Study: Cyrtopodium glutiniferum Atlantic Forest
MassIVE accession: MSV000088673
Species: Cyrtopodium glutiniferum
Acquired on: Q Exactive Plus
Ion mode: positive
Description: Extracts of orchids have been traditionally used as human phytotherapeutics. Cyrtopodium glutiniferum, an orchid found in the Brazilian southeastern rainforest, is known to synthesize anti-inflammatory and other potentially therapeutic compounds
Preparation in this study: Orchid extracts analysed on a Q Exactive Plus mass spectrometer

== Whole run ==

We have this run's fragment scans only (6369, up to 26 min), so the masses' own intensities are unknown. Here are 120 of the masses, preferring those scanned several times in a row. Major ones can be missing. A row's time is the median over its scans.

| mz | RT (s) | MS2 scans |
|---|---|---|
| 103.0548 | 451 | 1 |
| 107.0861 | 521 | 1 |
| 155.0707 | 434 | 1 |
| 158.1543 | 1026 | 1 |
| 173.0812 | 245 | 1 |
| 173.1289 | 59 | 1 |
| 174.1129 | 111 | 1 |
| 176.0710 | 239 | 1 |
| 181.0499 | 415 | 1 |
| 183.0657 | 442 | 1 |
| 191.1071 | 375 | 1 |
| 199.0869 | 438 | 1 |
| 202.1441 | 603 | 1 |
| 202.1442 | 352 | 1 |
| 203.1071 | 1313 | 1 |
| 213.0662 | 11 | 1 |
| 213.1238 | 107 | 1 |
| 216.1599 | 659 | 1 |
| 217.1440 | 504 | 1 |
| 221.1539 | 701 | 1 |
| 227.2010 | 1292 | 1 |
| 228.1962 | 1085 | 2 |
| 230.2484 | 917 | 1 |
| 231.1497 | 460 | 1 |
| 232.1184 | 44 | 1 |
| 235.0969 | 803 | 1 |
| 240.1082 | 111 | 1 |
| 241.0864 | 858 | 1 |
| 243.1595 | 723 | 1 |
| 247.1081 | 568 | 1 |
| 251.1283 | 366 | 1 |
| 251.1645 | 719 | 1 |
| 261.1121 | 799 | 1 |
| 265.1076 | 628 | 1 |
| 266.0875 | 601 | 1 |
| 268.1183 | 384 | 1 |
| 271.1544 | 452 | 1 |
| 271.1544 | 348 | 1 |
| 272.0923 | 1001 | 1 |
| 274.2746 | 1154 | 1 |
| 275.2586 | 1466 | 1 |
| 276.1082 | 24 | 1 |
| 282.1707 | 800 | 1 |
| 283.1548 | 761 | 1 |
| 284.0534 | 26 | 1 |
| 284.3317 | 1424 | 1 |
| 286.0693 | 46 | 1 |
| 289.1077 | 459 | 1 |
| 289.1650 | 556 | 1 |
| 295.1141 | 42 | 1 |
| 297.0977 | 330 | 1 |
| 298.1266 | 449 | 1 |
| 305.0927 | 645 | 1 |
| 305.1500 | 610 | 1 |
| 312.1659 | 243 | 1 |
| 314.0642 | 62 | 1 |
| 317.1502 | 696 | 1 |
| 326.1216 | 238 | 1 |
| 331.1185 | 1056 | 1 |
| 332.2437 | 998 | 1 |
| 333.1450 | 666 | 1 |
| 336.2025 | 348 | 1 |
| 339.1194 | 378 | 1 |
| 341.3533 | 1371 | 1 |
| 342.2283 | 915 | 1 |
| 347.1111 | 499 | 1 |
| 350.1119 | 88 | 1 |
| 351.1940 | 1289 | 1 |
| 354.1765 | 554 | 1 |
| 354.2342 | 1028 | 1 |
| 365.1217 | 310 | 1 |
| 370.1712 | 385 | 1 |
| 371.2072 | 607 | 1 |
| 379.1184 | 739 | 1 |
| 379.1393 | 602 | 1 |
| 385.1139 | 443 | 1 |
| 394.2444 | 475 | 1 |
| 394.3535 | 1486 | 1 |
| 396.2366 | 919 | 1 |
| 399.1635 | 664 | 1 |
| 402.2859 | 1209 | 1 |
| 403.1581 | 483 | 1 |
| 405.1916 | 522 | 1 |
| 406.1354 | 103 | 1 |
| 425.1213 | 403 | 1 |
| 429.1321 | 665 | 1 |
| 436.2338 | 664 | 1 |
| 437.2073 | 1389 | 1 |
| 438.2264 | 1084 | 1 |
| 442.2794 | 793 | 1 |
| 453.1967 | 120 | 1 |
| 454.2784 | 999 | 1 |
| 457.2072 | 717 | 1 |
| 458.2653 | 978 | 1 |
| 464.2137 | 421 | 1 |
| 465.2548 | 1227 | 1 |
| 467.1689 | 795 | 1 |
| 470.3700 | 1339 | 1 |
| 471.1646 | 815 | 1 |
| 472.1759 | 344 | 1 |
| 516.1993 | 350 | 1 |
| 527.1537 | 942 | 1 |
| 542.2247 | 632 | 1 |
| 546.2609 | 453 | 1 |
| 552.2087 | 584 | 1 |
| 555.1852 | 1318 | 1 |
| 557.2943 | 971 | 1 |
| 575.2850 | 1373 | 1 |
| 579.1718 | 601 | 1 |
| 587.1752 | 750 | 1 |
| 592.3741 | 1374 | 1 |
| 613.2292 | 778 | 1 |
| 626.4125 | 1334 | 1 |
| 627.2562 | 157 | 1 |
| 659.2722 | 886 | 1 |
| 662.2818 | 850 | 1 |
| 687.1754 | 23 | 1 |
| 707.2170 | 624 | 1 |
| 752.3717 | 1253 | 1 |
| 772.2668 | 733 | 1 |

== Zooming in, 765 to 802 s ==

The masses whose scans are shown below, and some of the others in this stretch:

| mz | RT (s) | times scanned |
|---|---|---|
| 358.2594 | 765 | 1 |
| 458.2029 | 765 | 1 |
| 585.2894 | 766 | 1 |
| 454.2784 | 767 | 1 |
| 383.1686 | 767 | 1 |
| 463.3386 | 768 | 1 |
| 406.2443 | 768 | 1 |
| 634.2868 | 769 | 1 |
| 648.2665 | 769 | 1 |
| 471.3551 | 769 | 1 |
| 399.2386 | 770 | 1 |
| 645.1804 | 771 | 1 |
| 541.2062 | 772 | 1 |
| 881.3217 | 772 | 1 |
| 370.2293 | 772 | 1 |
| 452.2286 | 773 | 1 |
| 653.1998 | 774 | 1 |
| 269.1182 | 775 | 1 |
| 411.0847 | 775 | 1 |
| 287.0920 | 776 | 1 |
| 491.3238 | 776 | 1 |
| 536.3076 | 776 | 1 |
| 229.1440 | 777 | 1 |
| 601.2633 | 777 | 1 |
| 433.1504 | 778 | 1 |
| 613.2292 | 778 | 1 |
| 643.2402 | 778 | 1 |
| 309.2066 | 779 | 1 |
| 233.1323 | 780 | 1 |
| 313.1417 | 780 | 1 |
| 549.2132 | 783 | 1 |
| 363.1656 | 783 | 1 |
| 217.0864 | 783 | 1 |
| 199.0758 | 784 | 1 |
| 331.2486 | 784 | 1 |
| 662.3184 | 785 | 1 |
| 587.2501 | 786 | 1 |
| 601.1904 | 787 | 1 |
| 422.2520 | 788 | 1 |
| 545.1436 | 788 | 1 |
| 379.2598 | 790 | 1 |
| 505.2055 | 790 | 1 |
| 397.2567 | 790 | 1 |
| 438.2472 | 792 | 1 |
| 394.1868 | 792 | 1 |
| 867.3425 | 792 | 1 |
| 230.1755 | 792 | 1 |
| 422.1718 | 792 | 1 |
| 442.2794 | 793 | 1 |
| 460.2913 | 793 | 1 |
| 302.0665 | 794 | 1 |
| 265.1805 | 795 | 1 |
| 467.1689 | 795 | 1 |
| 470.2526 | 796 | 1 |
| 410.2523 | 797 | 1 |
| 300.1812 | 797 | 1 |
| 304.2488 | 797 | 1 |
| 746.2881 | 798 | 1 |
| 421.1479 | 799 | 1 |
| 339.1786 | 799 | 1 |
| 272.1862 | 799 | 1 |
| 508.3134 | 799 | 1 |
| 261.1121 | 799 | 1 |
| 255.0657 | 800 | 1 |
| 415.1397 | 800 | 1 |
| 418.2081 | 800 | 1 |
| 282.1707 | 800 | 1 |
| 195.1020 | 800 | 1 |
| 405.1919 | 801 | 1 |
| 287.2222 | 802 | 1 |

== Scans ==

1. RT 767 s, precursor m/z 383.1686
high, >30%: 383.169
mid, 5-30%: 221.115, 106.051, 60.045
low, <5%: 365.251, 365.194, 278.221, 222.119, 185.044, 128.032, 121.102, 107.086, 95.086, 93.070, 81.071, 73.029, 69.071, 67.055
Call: Likely formula C17H28O8 ([M+Na]+, ion C17H28NaO8+).
Assigned peaks: m/z 383.169 C17H28NaO8+ precursor; m/z 221.115 C11H18NaO3+ (loss of C6H10O5); m/z 185.044 C6H10NaO5+ (loss of C11H18O3); m/z 121.102 C9H13+; m/z 107.086 C8H11+; m/z 95.086 C7H11+; m/z 93.070 C7H9+; m/z 81.071 C6H9+; m/z 73.029 C3H5O2+; m/z 69.071 C5H9+; m/z 67.055 C5H7+

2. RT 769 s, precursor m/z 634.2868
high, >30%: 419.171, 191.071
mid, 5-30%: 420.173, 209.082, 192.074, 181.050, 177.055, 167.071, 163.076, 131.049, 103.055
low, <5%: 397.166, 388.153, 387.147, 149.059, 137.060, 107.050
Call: Likely formula C32H40O12 ([M+NH4]+, ion C32H44NO12+).
Assigned peaks: m/z 419.171 C22H27O8+; m/z 397.166 C23H25O6+; m/z 387.147 C21H23O7+; m/z 209.082 C11H13O4+; m/z 191.071 C11H11O3+; m/z 181.050 C9H9O4+; m/z 177.055 C10H9O3+; m/z 167.071 C9H11O3+; m/z 163.076 C10H11O2+; m/z 137.060 C8H9O2+; m/z 131.049 C9H7O+; m/z 107.050 C7H7O+; m/z 103.055 C8H7+

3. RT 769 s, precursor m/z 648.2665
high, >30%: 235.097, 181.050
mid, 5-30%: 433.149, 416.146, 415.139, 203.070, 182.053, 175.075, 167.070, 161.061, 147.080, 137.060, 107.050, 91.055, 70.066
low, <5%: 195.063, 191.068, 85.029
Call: Likely formula C32H38O13 ([M+NH4]+, ion C32H42NO13+). This ion alone may not settle the call.
Assigned peaks: m/z 235.097 C13H15O4+; m/z 181.050 C9H9O4+; m/z 175.075 C11H11O2+; m/z 161.061 C10H9O2+; m/z 147.080 C10H11O+; m/z 137.060 C8H9O2+; m/z 107.050 C7H7O+; m/z 91.055 C7H7+; m/z 85.029 C4H5O2+

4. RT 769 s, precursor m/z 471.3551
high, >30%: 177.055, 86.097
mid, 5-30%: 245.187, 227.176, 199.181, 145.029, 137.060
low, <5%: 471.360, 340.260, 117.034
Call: Likely formula C24H46N4O5 ([M+H]+, ion C24H47N4O5+).
Assigned peaks: m/z 471.360 C24H47N4O5+ precursor; m/z 340.260 C18H34N3O3+ (loss of C6H13NO2); m/z 245.187 C12H25N2O3+; m/z 227.176 C12H23N2O2+; m/z 199.181 C11H23N2O+; m/z 177.055 C10H9O3+; m/z 145.029 C9H5O2+; m/z 137.060 C8H9O2+; m/z 117.034 C8H5O+; m/z 86.097 C5H12N+

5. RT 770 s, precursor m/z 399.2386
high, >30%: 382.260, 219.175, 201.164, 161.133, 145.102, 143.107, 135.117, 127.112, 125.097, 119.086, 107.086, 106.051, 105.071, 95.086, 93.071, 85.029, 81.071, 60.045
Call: Ion formula C21H35O7+; adduct and structure open.
Assigned peaks: m/z 219.175 C15H23O+ (loss of C6H12O6); m/z 201.164 C15H21+ (loss of C6H14O7); m/z 161.133 C12H17+; m/z 145.102 C11H13+; m/z 143.107 C8H15O2+; m/z 135.117 C10H15+; m/z 127.112 C8H15O+; m/z 125.097 C8H13O+; m/z 119.086 C9H11+; m/z 107.086 C8H11+; m/z 105.071 C8H9+; m/z 95.086 C7H11+; m/z 93.071 C7H9+; m/z 85.029 C4H5O2+; m/z 81.071 C6H9+

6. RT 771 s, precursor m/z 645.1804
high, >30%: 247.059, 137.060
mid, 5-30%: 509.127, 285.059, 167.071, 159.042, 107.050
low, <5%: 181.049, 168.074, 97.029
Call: Likely formula C29H34O15 ([M+Na]+, ion C29H34NaO15+).
Assigned peaks: m/z 285.059 C10H14NaO8+; m/z 247.059 C11H12NaO5+; m/z 167.071 C9H11O3+; m/z 159.042 C8H8NaO2+; m/z 137.060 C8H9O2+; m/z 107.050 C7H7O+; m/z 97.029 C5H5O2+

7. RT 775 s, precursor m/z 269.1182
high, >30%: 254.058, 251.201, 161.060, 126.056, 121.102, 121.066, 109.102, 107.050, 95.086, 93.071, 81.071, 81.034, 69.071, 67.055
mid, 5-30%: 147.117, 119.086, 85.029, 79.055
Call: Likely formula C17H16O3 ([M+H]+, ion C17H17O3+).
Assigned peaks: m/z 161.060 C10H9O2+ (loss of C7H8O); m/z 121.102 C9H13+ (loss of C8H4O3); m/z 121.066 C8H9O+ (loss of C9H8O2); m/z 119.086 C9H11+ (loss of C8H6O3); m/z 107.050 C7H7O+ (loss of C10H10O2); m/z 95.086 C7H11+ (loss of C10H6O3); m/z 93.071 C7H9+ (loss of C10H8O3); m/z 85.029 C4H5O2+ (loss of C13H12O); m/z 81.071 C6H9+ (loss of C11H8O3); m/z 81.034 C5H5O+ (loss of C12H12O2); m/z 79.055 C6H7+ (loss of C11H10O3); m/z 69.071 C5H9+; m/z 67.055 C5H7+

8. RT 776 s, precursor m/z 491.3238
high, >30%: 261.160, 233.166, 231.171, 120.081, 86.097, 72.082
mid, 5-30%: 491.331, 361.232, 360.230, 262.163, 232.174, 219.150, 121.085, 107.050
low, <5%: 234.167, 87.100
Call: Likely formula C26H42N4O5 ([M+H]+, ion C26H43N4O5+). Class: Polypeptides.
Assigned peaks: m/z 491.331 C26H43N4O5+ precursor; m/z 360.230 C20H30N3O3+ (loss of C6H13NO2); m/z 261.160 C15H21N2O2+; m/z 233.166 C14H21N2O+; m/z 231.171 C11H23N2O3+; m/z 219.150 C13H19N2O+; m/z 120.081 C8H10N+; m/z 107.050 C7H7O+; m/z 86.097 C5H12N+; m/z 72.082 C4H10N+

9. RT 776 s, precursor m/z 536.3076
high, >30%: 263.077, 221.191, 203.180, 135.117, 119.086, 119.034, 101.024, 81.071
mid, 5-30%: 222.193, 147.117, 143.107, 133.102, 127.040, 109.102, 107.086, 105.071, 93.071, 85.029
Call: Likely formula C25H42O11 ([M+NH4]+, ion C25H46NO11+).
Assigned peaks: m/z 263.077 C10H15O8+; m/z 221.191 C15H25O+; m/z 203.180 C15H23+; m/z 147.117 C11H15+; m/z 143.107 C8H15O2+; m/z 135.117 C10H15+; m/z 133.102 C10H13+; m/z 127.040 C6H7O3+; m/z 119.086 C9H11+; m/z 119.034 C4H7O4+; m/z 109.102 C8H13+; m/z 107.086 C8H11+; m/z 105.071 C8H9+; m/z 101.024 C4H5O3+; m/z 93.071 C7H9+; m/z 85.029 C4H5O2+; m/z 81.071 C6H9+

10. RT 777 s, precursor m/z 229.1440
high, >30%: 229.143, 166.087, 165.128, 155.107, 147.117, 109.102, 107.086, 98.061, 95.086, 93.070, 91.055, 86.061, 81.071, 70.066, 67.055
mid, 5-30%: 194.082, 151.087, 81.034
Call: Mass differences fit CH2O2 + H2O to 165.128. Fragments with one fitting formula: 109.102 C8H13+, 107.086 C8H11+, 95.086 C7H11+, 93.070 C7H9+, 81.071 C6H9+, 81.034 C5H5O+, 70.066 C4H8N+. Commonly read as 70.066 (proline immonium), though other structures fit.

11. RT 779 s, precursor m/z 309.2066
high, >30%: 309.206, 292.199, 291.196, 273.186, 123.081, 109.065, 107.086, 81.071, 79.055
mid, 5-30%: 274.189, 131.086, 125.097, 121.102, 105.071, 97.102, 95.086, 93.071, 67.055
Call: Ion formula C18H29O4+; adduct and structure open.
Assigned peaks: m/z 309.206 C18H29O4+ precursor; m/z 291.196 C18H27O3+ (loss of H2O); m/z 273.186 C18H25O2+ (loss of 2 H2O); m/z 131.086 C10H11+ (loss of C8H18O4); m/z 125.097 C8H13O+ (loss of C10H16O3); m/z 123.081 C8H11O+ (loss of C10H18O3); m/z 121.102 C9H13+ (loss of C9H16O4); m/z 109.065 C7H9O+; m/z 107.086 C8H11+; m/z 105.071 C8H9+; m/z 97.102 C7H13+; m/z 95.086 C7H11+; m/z 93.071 C7H9+; m/z 81.071 C6H9+; m/z 79.055 C6H7+; m/z 67.055 C5H7+

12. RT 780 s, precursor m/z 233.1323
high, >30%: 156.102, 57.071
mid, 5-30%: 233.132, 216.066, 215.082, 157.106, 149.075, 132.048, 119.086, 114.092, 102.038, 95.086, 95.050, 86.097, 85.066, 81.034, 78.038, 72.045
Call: Likely formula C10H20N2O2S ([M+H]+, ion C10H21N2O2S+).
Chance of each structure for C10H20N2O2S [M+H]+: CCC(C)C(=O)NCCC(=O)NCCS (in silico): 0.15; other: 0.85
Assigned peaks: m/z 233.132 C10H21N2O2S+ precursor; m/z 156.102 C8H14NO2+ (loss of C2H7NS); m/z 149.075 C5H13N2OS+ (loss of C5H8O); m/z 132.048 C5H10NOS+ (loss of C5H11NO); m/z 119.086 C9H11+; m/z 114.092 C6H12NO+ (loss of C4H9NOS); m/z 102.038 C4H8NS+ (loss of C6H13NO2); m/z 95.086 C7H11+ (loss of C3H10N2O2S); m/z 95.050 C6H7O+; m/z 86.097 C5H12N+ (loss of C5H9NO2S); m/z 85.066 C5H9O+ (loss of C5H12N2OS); m/z 81.034 C5H5O+; m/z 78.038 C2H8NS+ (loss of C8H13NO2); m/z 72.045 C3H6NO+ (loss of C7H15NOS); m/z 57.071 C4H9+ (loss of C6H12N2O2S)

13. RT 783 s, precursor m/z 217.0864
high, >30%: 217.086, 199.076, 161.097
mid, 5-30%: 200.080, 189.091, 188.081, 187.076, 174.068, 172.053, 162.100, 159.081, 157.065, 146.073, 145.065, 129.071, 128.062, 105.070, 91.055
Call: Ion formula C13H13O3+; adduct and structure open.
Assigned peaks: m/z 217.086 C13H13O3+ precursor; m/z 199.076 C13H11O2+ (loss of H2O); m/z 189.091 C12H13O2+ (loss of CO); m/z 187.076 C12H11O2+ (loss of CH2O); m/z 174.068 C11H10O2+•; m/z 172.053 C11H8O2+•; m/z 161.097 C11H13O+ (loss of C2O2); m/z 159.081 C11H11O+ (loss of C2H2O2); m/z 157.065 C11H9O+ (loss of C2H4O2); m/z 146.073 C10H10O+•; m/z 145.065 C10H9O+ (loss of C3H4O2); m/z 129.071 C10H9+ (loss of C3H4O3); m/z 128.062 C10H8+•; m/z 105.070 C8H9+ (loss of C5H4O3); m/z 91.055 C7H7+ (loss of C6H6O3)

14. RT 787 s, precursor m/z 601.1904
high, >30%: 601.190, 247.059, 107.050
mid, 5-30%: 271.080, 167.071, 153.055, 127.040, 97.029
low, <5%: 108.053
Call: Likely formula C28H34O13 ([M+Na]+, ion C28H34NaO13+). Class: Organooxygen compounds.
Assigned peaks: m/z 601.190 C28H34NaO13+ precursor; m/z 271.080 C10H16NaO7+; m/z 247.059 C11H12NaO5+; m/z 167.071 C9H11O3+; m/z 153.055 C8H9O3+; m/z 127.040 C6H7O3+; m/z 107.050 C7H7O+; m/z 97.029 C5H5O2+

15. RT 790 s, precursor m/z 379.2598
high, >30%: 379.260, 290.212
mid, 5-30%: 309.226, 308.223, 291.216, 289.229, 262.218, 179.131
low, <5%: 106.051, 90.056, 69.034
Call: Likely formula C21H34N2O4 ([M+H]+, ion C21H35N2O4+).
Assigned peaks: m/z 379.260 C21H35N2O4+ precursor; m/z 308.223 C18H30NO3+ (loss of C3H5NO); m/z 290.212 C18H28NO2+ (loss of C3H7NO2); m/z 289.229 C18H29N2O+ (loss of C3H6O3); m/z 262.218 C17H28NO+ (loss of C4H7NO3); m/z 106.051 C3H8NO3+; m/z 90.056 C3H8NO2+; m/z 69.034 C4H5O+

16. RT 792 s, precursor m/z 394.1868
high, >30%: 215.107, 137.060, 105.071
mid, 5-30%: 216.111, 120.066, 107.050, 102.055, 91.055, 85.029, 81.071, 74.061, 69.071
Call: Likely formula C20H24O7 ([M+NH4]+, ion C20H28NO7+). Class: Stilbenes.
Chance of each structure for C20H24O7 [M+NH4]+: OCC1OC(Oc2cc(O)cc(CCc3ccccc3)c2)C(O)C(O)C1O (in silico): 0.14; OCC1OC(Oc2ccc(CCc3ccccc3)c(O)c2)C(O)C(O)C1O: 0.03; other: 0.83
Assigned peaks: m/z 215.107 C14H15O2+ (loss of C6H13NO5); m/z 137.060 C8H9O2+; m/z 107.050 C7H7O+; m/z 105.071 C8H9+; m/z 91.055 C7H7+; m/z 85.029 C4H5O2+; m/z 81.071 C6H9+; m/z 69.071 C5H9+

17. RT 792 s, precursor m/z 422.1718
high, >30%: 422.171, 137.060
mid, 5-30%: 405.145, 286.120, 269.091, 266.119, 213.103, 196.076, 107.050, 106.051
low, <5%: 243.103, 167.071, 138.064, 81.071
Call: Level 4: C23H23N3O5 | [M+H]+.
Assigned peaks: m/z 422.171 C23H24N3O5+ precursor; m/z 286.120 C15H16N3O3+ (loss of C8H8O2); m/z 266.119 C17H16NO2+ (loss of C6H8N2O3); m/z 243.103 C15H15O3+ (loss of C8H9N3O2); m/z 213.103 C13H13N2O+; m/z 196.076 C13H10NO+; m/z 167.071 C9H11O3+; m/z 137.060 C8H9O2+; m/z 107.050 C7H7O+; m/z 106.051 C3H8NO3+; m/z 81.071 C6H9+

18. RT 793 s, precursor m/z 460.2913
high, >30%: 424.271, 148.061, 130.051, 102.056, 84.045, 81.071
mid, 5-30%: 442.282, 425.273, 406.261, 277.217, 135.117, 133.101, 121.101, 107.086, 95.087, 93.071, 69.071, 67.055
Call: Likely formula C23H41NO8 ([M+H]+, ion C23H42NO8+). Class: Carboxylic acids and derivatives.
Assigned peaks: m/z 442.282 C23H40NO7+ (loss of H2O); m/z 424.271 C23H38NO6+ (loss of 2 H2O); m/z 406.261 C23H36NO5+ (loss of 3 H2O); m/z 277.217 C18H29O2+ (loss of C5H13NO6); m/z 148.061 C5H10NO4+; m/z 135.117 C10H15+; m/z 133.101 C10H13+; m/z 130.051 C5H8NO3+; m/z 121.101 C9H13+; m/z 107.086 C8H11+; m/z 102.056 C4H8NO2+; m/z 95.087 C7H11+; m/z 93.071 C7H9+; m/z 84.045 C4H6NO+; m/z 81.071 C6H9+; m/z 69.071 C5H9+; m/z 67.055 C5H7+

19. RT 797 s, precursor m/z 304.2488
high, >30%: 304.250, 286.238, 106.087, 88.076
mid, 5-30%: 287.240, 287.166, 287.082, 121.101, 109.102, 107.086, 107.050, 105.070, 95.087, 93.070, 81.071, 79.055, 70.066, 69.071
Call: Ion formula C16H34NO4+; adduct and structure open.
Assigned peaks: m/z 304.250 C16H34NO4+ precursor; m/z 121.101 C9H13+; m/z 109.102 C8H13+; m/z 107.086 C8H11+; m/z 107.050 C7H7O+; m/z 106.087 C4H12NO2+ (loss of C12H22O2); m/z 105.070 C8H9+; m/z 95.087 C7H11+; m/z 93.070 C7H9+; m/z 88.076 C4H10NO+; m/z 81.071 C6H9+; m/z 79.055 C6H7+; m/z 70.066 C4H8N+; m/z 69.071 C5H9+

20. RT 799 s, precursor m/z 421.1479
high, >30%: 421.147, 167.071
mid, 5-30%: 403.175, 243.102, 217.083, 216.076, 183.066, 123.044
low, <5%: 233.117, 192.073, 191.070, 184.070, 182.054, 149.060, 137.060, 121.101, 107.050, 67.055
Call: Fragments with one fitting formula: 123.044 C7H7O2+, 107.050 C7H7O+, 67.055 C5H7+.

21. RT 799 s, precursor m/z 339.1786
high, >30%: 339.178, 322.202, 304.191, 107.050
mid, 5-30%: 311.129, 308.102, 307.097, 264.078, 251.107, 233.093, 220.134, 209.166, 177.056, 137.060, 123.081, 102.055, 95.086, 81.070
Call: Ion formula probably C16H28NaO6+. This spectrum alone may not be enough to confirm it.

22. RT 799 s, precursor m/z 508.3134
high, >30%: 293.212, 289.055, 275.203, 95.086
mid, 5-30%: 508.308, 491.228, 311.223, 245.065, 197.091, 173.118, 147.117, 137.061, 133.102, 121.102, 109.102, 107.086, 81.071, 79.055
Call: Fragments with one fitting formula: 173.118 C9H17O3+, 147.117 C11H15+, 137.061 C8H9O2+, 133.102 C10H13+, 121.102 C9H13+, 109.102 C8H13+, 107.086 C8H11+, 95.086 C7H11+, 81.071 C6H9+.

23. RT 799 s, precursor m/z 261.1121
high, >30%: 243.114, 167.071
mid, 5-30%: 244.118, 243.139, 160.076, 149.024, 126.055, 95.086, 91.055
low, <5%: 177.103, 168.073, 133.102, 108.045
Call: Fragments with one fitting formula: 149.024 C8H5O3+, 126.055 C6H8NO2+, 95.086 C7H11+, 91.055 C7H7+.

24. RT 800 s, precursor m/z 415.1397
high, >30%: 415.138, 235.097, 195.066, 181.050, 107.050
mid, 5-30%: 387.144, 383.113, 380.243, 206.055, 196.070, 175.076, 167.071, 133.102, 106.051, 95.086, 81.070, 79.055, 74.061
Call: Fragments with one fitting formula: 133.102 C10H13+, 107.050 C7H7O+, 106.051 C3H8NO3+, 95.086 C7H11+, 81.070 C6H9+, 79.055 C6H7+, 74.061 C3H8NO+.

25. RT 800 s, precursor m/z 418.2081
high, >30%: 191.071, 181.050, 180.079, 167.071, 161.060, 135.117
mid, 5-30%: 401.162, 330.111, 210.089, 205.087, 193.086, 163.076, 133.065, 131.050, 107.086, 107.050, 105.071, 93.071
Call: Ion formula probably C19H32NO9+.
Assigned peaks: m/z 210.089 C11H14O4+•; m/z 205.087 C12H13O3+; m/z 193.086 C11H13O3+; m/z 191.071 C11H11O3+; m/z 181.050 C9H9O4+; m/z 180.079 C10H12O3+•; m/z 167.071 C9H11O3+; m/z 163.076 C10H11O2+; m/z 161.060 C10H9O2+; m/z 135.117 C10H15+; m/z 133.065 C9H9O+; m/z 131.050 C9H7O+; m/z 107.086 C8H11+; m/z 107.050 C7H7O+; m/z 105.071 C8H9+; m/z 93.071 C7H9+

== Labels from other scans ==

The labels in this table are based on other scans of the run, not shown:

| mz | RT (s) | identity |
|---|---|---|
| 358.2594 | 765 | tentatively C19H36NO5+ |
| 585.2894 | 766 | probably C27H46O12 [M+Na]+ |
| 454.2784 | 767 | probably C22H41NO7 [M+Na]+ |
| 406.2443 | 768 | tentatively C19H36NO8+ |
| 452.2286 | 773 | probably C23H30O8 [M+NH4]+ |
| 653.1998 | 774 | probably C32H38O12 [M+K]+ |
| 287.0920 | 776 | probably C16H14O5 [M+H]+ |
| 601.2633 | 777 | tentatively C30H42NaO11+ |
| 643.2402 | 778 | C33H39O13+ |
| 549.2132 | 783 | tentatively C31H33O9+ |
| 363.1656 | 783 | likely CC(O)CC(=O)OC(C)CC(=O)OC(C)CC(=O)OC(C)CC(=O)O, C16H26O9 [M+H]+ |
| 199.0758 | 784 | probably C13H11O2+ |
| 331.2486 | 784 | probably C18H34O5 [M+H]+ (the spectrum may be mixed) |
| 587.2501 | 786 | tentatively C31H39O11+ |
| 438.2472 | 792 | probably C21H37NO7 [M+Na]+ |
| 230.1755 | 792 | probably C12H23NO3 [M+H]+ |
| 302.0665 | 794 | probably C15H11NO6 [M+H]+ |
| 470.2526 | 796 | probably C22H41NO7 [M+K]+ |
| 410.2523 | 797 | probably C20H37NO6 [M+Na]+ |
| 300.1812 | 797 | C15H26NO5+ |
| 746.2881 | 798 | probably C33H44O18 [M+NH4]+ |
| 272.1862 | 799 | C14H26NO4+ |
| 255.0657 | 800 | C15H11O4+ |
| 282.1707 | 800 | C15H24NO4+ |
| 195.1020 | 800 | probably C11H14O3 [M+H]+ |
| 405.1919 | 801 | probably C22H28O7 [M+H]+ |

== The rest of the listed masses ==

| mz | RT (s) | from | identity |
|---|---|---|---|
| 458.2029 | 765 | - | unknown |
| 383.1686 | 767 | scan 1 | probably C17H28O8 [M+Na]+ |
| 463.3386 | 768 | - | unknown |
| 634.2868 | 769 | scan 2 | probably C32H40O12 [M+NH4]+ |
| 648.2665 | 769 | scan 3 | probably C32H38O13 [M+NH4]+ |
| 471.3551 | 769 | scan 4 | probably C24H46N4O5 [M+H]+ |
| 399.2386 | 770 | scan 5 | C21H35O7+ |
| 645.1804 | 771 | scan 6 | probably C29H34O15 [M+Na]+ |
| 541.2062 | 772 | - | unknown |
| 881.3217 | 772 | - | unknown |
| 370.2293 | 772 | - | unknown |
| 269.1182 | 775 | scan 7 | probably C17H16O3 [M+H]+ |
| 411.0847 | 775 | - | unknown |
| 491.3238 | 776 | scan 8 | probably C26H42N4O5 [M+H]+ |
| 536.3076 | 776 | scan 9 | probably C25H42O11 [M+NH4]+ |
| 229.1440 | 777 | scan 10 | unknown |
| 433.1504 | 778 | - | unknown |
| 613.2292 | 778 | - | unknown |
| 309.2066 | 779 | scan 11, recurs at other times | C18H29O4+ (perhaps background, or a peak's tail) |
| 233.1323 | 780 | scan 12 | probably C10H20N2O2S [M+H]+ |
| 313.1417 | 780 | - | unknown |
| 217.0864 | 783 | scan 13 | C13H13O3+ |
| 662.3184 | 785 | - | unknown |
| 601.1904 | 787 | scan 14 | probably C28H34O13 [M+Na]+ |
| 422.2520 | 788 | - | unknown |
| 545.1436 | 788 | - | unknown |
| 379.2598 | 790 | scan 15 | probably C21H34N2O4 [M+H]+ |
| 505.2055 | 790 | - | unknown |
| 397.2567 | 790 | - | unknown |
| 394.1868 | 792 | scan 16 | probably C20H24O7 [M+NH4]+ |
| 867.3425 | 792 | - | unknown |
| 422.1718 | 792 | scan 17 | probably C23H23N3O5 [M+H]+ |
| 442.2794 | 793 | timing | probably [M+H-H2O]+ of the molecule that gives 460.2913 (C23H41NO8) |
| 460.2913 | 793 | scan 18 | probably C23H41NO8 [M+H]+ |
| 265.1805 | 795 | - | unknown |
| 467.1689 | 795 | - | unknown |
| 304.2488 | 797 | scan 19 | C16H34NO4+ |
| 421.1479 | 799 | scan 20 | unknown |
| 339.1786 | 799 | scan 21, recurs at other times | tentatively C16H28NaO6+ (perhaps background, or a peak's tail) |
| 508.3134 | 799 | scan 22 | unknown |
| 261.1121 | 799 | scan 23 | unknown |
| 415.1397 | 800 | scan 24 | unknown |
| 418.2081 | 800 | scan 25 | tentatively C19H32NO9+ |
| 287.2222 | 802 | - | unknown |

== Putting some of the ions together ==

- At 793 s, 2 masses probably come from one molecule, C23H41NO8: 460.2913 [M+H]+ and 442.2794 [M+H-H2O]+.